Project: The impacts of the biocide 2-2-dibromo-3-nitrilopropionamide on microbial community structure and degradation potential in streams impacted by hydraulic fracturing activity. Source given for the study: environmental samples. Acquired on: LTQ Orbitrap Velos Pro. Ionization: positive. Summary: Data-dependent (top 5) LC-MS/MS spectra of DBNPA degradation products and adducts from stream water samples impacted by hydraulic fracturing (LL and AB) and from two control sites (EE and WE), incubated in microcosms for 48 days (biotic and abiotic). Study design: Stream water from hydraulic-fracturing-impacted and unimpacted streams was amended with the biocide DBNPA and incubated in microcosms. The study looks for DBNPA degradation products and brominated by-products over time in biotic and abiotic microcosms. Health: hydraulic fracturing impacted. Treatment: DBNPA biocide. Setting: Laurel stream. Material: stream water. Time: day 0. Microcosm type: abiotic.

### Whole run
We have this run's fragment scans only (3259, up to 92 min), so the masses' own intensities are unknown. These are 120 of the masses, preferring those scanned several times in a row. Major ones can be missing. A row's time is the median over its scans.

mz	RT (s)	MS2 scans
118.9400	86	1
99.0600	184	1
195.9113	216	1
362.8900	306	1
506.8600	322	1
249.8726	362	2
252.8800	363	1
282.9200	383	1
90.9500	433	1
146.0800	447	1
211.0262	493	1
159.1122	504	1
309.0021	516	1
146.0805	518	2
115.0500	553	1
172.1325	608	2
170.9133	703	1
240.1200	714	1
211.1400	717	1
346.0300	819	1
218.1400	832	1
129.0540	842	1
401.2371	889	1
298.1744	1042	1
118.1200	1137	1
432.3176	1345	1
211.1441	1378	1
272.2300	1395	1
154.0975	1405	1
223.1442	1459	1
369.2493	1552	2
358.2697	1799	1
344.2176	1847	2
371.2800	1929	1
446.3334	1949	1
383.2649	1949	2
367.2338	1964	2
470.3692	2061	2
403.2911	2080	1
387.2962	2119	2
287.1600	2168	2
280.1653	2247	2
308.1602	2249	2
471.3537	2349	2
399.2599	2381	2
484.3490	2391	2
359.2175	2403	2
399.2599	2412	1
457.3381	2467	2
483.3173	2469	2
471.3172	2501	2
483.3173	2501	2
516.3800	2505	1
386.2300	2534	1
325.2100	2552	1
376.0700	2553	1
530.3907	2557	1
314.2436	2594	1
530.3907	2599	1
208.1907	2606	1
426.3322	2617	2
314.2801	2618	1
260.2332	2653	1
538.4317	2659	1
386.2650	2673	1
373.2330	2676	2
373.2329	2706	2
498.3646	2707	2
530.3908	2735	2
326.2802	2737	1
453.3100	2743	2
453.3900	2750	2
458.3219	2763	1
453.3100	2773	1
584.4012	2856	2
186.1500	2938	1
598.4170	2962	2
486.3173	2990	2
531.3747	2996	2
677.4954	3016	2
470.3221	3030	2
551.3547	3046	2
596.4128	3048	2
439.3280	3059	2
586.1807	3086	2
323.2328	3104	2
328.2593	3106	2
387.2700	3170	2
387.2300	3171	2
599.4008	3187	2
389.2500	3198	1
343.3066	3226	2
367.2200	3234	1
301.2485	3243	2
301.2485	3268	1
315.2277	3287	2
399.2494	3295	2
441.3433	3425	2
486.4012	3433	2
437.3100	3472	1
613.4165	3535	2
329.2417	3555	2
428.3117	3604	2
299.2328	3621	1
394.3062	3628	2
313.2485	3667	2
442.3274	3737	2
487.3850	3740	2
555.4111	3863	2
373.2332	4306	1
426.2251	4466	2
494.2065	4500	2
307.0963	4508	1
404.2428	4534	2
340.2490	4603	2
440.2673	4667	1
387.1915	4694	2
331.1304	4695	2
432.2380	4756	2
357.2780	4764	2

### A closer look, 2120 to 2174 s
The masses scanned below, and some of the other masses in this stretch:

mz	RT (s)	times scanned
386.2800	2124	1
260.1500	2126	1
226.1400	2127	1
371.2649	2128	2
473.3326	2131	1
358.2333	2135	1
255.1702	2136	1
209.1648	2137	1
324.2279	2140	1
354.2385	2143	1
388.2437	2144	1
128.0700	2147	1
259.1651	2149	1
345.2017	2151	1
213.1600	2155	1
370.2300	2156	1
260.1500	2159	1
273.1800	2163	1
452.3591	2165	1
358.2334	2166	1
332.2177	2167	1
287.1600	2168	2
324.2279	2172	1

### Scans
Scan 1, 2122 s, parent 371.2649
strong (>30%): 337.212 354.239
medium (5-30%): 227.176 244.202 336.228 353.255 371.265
Ion formula C18H35N4O4+; adduct and structure open.
Assigned peaks:
  m/z 227.176 C12H23N2O2+
  m/z 244.202 C12H26N3O2+
  m/z 336.228 C18H30N3O3+ (H2O + NH3 lost)
  m/z 353.255 C18H33N4O3+ (H2O lost)
  m/z 354.239 C18H32N3O4+ (NH3 lost)
  m/z 371.265 C18H35N4O4+ precursor

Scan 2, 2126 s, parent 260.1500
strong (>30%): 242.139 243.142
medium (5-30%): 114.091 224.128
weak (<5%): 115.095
Ion C12H22NO5+, likely [M+H]+ of C12H21NO5; structure open. Likely class: Fatty Acyls.
Assigned peaks:
  m/z 114.091 C6H12NO+
  m/z 224.128 C12H18NO3+ (2 H2O lost)
  m/z 242.139 C12H20NO4+ (H2O lost)

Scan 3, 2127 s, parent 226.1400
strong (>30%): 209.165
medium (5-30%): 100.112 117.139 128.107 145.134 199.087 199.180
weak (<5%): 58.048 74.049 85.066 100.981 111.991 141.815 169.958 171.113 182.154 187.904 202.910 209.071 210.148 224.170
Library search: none. Formula: undetermined. Low-mass fragments fit 100.112 C6H14N+.

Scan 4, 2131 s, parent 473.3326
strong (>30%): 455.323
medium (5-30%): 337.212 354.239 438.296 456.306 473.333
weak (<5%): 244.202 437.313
Formula only (level 4): C23H44N4O6, [M+H]+.
Assigned peaks:
  m/z 244.202 C12H26N3O2+
  m/z 354.239 C18H32N3O4+
  m/z 437.313 C23H41N4O4+ (2 H2O lost)
  m/z 438.296 C23H40N3O5+ (H2O + NH3 lost)
  m/z 455.323 C23H43N4O5+ (H2O lost)
  m/z 456.306 C23H42N3O6+ (NH3 lost)
  m/z 473.333 C23H45N4O6+ precursor

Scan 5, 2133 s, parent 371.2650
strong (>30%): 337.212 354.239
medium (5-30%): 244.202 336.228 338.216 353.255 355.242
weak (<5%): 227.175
Ion C18H35N4O4+, likely [M+H]+ of C18H34N4O4; structure open.
Structure candidates for C18H34N4O4 [M+H]+, most likely first:
  N'-[6-[(6-amino-6-oxohexanoyl)amino]hexyl]hexanediamide, NC(=O)CCCCC(=O)NCCCCCCNC(=O)CCCCC(N)=O 0.31
  something else 0.69
Assigned peaks:
  m/z 244.202 C12H26N3O2+
  m/z 336.228 C18H30N3O3+ (H2O + NH3 lost)
  m/z 353.255 C18H33N4O3+ (H2O lost)
  m/z 354.239 C18H32N3O4+ (NH3 lost)

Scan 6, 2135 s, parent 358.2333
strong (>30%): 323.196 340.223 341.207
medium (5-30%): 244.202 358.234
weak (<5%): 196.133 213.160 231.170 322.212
Ion C17H32N3O5+, likely [M+H]+ of C17H31N3O5; structure open.
Assigned peaks:
  m/z 196.133 C11H18NO2+
  m/z 231.170 C11H23N2O3+
  m/z 244.202 C12H26N3O2+
  m/z 323.196 C17H27N2O4+ (H2O + NH3 lost)
  m/z 340.223 C17H30N3O4+ (H2O lost)
  m/z 341.207 C17H29N2O5+ (NH3 lost)
  m/z 358.234 C17H32N3O5+ precursor

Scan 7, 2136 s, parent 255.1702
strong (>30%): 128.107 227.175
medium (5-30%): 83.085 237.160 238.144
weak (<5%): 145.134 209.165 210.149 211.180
Ion formula C13H23N2O3+; adduct and structure open. May be an in-source fragment.
Assigned peaks:
  m/z 83.085 C6H11+
  m/z 128.107 C7H14NO+
  m/z 210.149 C12H20NO2+ (CH3NO lost)
  m/z 227.175 C12H23N2O2+ (CO lost)
  m/z 237.160 C13H21N2O2+ (H2O lost)
  m/z 238.144 C13H20NO3+ (NH3 lost)

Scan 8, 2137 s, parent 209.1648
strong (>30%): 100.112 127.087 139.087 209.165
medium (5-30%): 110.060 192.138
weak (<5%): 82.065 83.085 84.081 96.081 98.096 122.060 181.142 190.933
Ion formula C12H21N2O+; adduct and structure open.
Assigned peaks:
  m/z 82.065 C5H8N+
  m/z 83.085 C6H11+
  m/z 84.081 C5H10N+
  m/z 96.081 C6H10N+
  m/z 100.112 C6H14N+
  m/z 110.060 C6H8NO+ (C6H13N lost)
  m/z 127.087 C6H11N2O+ (C6H10 lost)
  m/z 139.087 C7H11N2O+ (C5H10 lost)
  m/z 192.138 C12H18NO+ (NH3 lost)
  m/z 209.165 C12H21N2O+ precursor

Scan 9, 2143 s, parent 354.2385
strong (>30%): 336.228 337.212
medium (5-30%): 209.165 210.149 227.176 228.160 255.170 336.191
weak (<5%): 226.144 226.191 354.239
Ion formula C18H32N3O4+; adduct and structure open.
Assigned peaks:
  m/z 209.165 C12H21N2O+
  m/z 210.149 C12H20NO2+
  m/z 227.176 C12H23N2O2+
  m/z 228.160 C12H22NO3+
  m/z 255.170 C13H23N2O3+ (C5H9NO lost)
  m/z 336.228 C18H30N3O3+ (H2O lost)
  m/z 337.212 C18H29N2O4+ (NH3 lost)
  m/z 354.239 C18H32N3O4+ precursor

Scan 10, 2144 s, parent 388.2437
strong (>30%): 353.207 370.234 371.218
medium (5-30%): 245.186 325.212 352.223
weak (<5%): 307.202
Ion C18H34N3O6+, likely [M+H]+ of C18H33N3O6; structure open.
Assigned peaks:
  m/z 245.186 C12H25N2O3+
  m/z 307.202 C17H27N2O3+
  m/z 325.212 C17H29N2O4+ (CH5NO2 lost)
  m/z 352.223 C18H30N3O4+ (2 H2O lost)
  m/z 353.207 C18H29N2O5+ (H2O + NH3 lost)
  m/z 370.234 C18H32N3O5+ (H2O lost)
  m/z 371.218 C18H31N2O6+ (NH3 lost)

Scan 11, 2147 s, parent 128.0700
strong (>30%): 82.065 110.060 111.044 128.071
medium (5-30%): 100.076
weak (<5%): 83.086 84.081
Ion formula C6H10NO2+; adduct and structure open.
Assigned peaks:
  m/z 82.065 C5H8N+ (CH2O2 lost)
  m/z 100.076 C5H10NO+ (CO lost)
  m/z 110.060 C6H8NO+ (H2O lost)
  m/z 111.044 C6H7O2+ (NH3 lost)
  m/z 128.071 C6H10NO2+ precursor

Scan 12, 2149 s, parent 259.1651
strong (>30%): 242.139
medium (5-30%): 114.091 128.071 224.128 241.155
Ion C12H23N2O4+, likely [M+H]+ of C12H22N2O4; structure open.
Structure candidates for C12H22N2O4 [M+H]+, most likely first:
  NC(=O)CCCCC(=O)NCCCCCC(=O)O (in silico) 0.12
  something else 0.88
Assigned peaks:
  m/z 114.091 C6H12NO+
  m/z 128.071 C6H10NO2+
  m/z 224.128 C12H18NO3+ (H2O + NH3 lost)
  m/z 241.155 C12H21N2O3+ (H2O lost)
  m/z 242.139 C12H20NO4+ (NH3 lost)

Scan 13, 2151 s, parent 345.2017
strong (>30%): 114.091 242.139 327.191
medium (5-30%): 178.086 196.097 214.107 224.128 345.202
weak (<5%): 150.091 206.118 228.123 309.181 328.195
Ion C16H29N2O6+, likely [M+H]+ of C16H28N2O6; structure open. Likely class: Carboxylic acids and derivatives.
Assigned peaks:
  m/z 114.091 C6H12NO+
  m/z 178.086 C10H12NO2+
  m/z 196.097 C10H14NO3+
  m/z 214.107 C10H16NO4+
  m/z 224.128 C12H18NO3+
  m/z 242.139 C12H20NO4+
  m/z 327.191 C16H27N2O5+ (H2O lost)
  m/z 345.202 C16H29N2O6+ precursor

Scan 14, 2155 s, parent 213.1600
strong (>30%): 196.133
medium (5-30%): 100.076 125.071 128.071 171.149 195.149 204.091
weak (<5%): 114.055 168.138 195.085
Ion formula C11H21N2O2+; adduct and structure open.
Assigned peaks:
  m/z 100.076 C5H10NO+
  m/z 125.071 C6H9N2O+ (C5H12O lost)
  m/z 128.071 C6H10NO2+ (C5H11N lost)
  m/z 168.138 C10H18NO+ (CH3NO lost)
  m/z 171.149 C9H19N2O+ (C2H2O lost)
  m/z 195.149 C11H19N2O+ (H2O lost)
  m/z 196.133 C11H18NO2+ (NH3 lost)

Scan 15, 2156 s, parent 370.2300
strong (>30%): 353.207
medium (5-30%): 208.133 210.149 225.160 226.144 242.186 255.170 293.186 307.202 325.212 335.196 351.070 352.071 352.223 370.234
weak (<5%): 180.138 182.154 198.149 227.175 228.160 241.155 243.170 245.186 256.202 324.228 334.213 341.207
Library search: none. Candidate ion formulas, none certain: C16H33N3NaO5+ 0.23.

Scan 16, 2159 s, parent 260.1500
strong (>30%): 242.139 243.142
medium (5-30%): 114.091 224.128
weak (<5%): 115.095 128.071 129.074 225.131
Ion C12H22NO5+, likely [M+H]+ of C12H21NO5; structure open. Likely class: Fatty Acyls.
Assigned peaks:
  m/z 114.091 C6H12NO+
  m/z 224.128 C12H18NO3+ (2 H2O lost)
  m/z 242.139 C12H20NO4+ (H2O lost)

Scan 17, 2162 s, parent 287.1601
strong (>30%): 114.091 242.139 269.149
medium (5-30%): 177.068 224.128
Ion formula probably C13H23N2O5+.
Assigned peaks:
  m/z 114.091 C6H12NO+
  m/z 224.128 C12H18NO3+ (CH5NO2 lost)
  m/z 242.139 C12H20NO4+ (CH3NO lost)
  m/z 269.149 C13H21N2O4+ (H2O lost)

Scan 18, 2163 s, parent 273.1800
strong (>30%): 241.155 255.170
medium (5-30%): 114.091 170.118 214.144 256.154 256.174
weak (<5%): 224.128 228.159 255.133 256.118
Ion C13H25N2O4+, likely [M+H]+ of C13H24N2O4; structure open.
Assigned peaks:
  m/z 114.091 C6H12NO+
  m/z 170.118 C9H16NO2+
  m/z 214.144 C11H20NO3+ (C2H5NO lost)
  m/z 241.155 C12H21N2O3+ (CH4O lost)
  m/z 255.170 C13H23N2O3+ (H2O lost)
  m/z 256.154 C13H22NO4+ (NH3 lost)

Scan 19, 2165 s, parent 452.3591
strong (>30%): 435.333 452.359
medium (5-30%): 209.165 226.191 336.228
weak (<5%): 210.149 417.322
Ion formula probably C24H46N5O3+.
Assigned peaks:
  m/z 209.165 C12H21N2O+
  m/z 226.191 C12H24N3O+
  m/z 336.228 C18H30N3O3+
  m/z 417.322 C24H41N4O2+ (H2O + NH3 lost)
  m/z 435.333 C24H43N4O3+ (NH3 lost)
  m/z 452.359 C24H46N5O3+ precursor

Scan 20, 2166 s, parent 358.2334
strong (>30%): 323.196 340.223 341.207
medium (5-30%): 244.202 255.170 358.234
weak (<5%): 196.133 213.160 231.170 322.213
Ion C17H32N3O5+, likely [M+H]+ of C17H31N3O5; structure open.
Assigned peaks:
  m/z 231.170 C11H23N2O3+
  m/z 244.202 C12H26N3O2+
  m/z 255.170 C13H23N2O3+
  m/z 323.196 C17H27N2O4+ (H2O + NH3 lost)
  m/z 340.223 C17H30N3O4+ (H2O lost)
  m/z 341.207 C17H29N2O5+ (NH3 lost)
  m/z 358.234 C17H32N3O5+ precursor

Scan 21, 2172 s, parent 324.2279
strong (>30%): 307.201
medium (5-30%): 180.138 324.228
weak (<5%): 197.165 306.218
Ion formula C17H30N3O3+; adduct and structure open.
Assigned peaks:
  m/z 180.138 C11H18NO+
  m/z 197.165 C11H21N2O+
  m/z 307.201 C17H27N2O3+ (NH3 lost)
  m/z 324.228 C17H30N3O3+ precursor

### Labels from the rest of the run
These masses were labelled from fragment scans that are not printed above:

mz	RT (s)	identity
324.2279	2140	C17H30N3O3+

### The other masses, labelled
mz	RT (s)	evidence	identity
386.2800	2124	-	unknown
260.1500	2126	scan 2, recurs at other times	probably C12H21NO5 [M+H]+ (perhaps background, or a peak's tail)
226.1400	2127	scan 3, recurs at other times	unknown (perhaps background, or a peak's tail)
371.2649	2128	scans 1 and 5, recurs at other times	probably C18H34N4O4 [M+H]+ (perhaps background, or a peak's tail)
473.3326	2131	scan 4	probably C23H44N4O6 [M+H]+
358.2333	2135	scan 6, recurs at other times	probably C17H31N3O5 [M+H]+ (perhaps background, or a peak's tail)
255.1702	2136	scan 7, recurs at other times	C13H23N2O3+ (perhaps background, or a peak's tail)
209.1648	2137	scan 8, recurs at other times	C12H21N2O+ (perhaps background, or a peak's tail)
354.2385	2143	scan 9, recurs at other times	C18H32N3O4+ (perhaps background, or a peak's tail)
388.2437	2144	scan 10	probably C18H33N3O6 [M+H]+
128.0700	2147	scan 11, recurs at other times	C6H10NO2+ (perhaps background, or a peak's tail)
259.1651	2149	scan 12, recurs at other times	probably C12H22N2O4 [M+H]+ (perhaps background, or a peak's tail)
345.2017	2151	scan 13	probably C16H28N2O6 [M+H]+
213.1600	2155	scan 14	C11H21N2O2+
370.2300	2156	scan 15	unknown
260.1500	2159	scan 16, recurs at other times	probably C12H21NO5 [M+H]+ (perhaps background, or a peak's tail)
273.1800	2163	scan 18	probably C13H24N2O4 [M+H]+
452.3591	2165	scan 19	tentatively C24H46N5O3+
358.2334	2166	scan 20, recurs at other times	probably C17H31N3O5 [M+H]+ (perhaps background, or a peak's tail)
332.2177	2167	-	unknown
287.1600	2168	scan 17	tentatively C13H23N2O5+
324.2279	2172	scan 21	C17H30N3O3+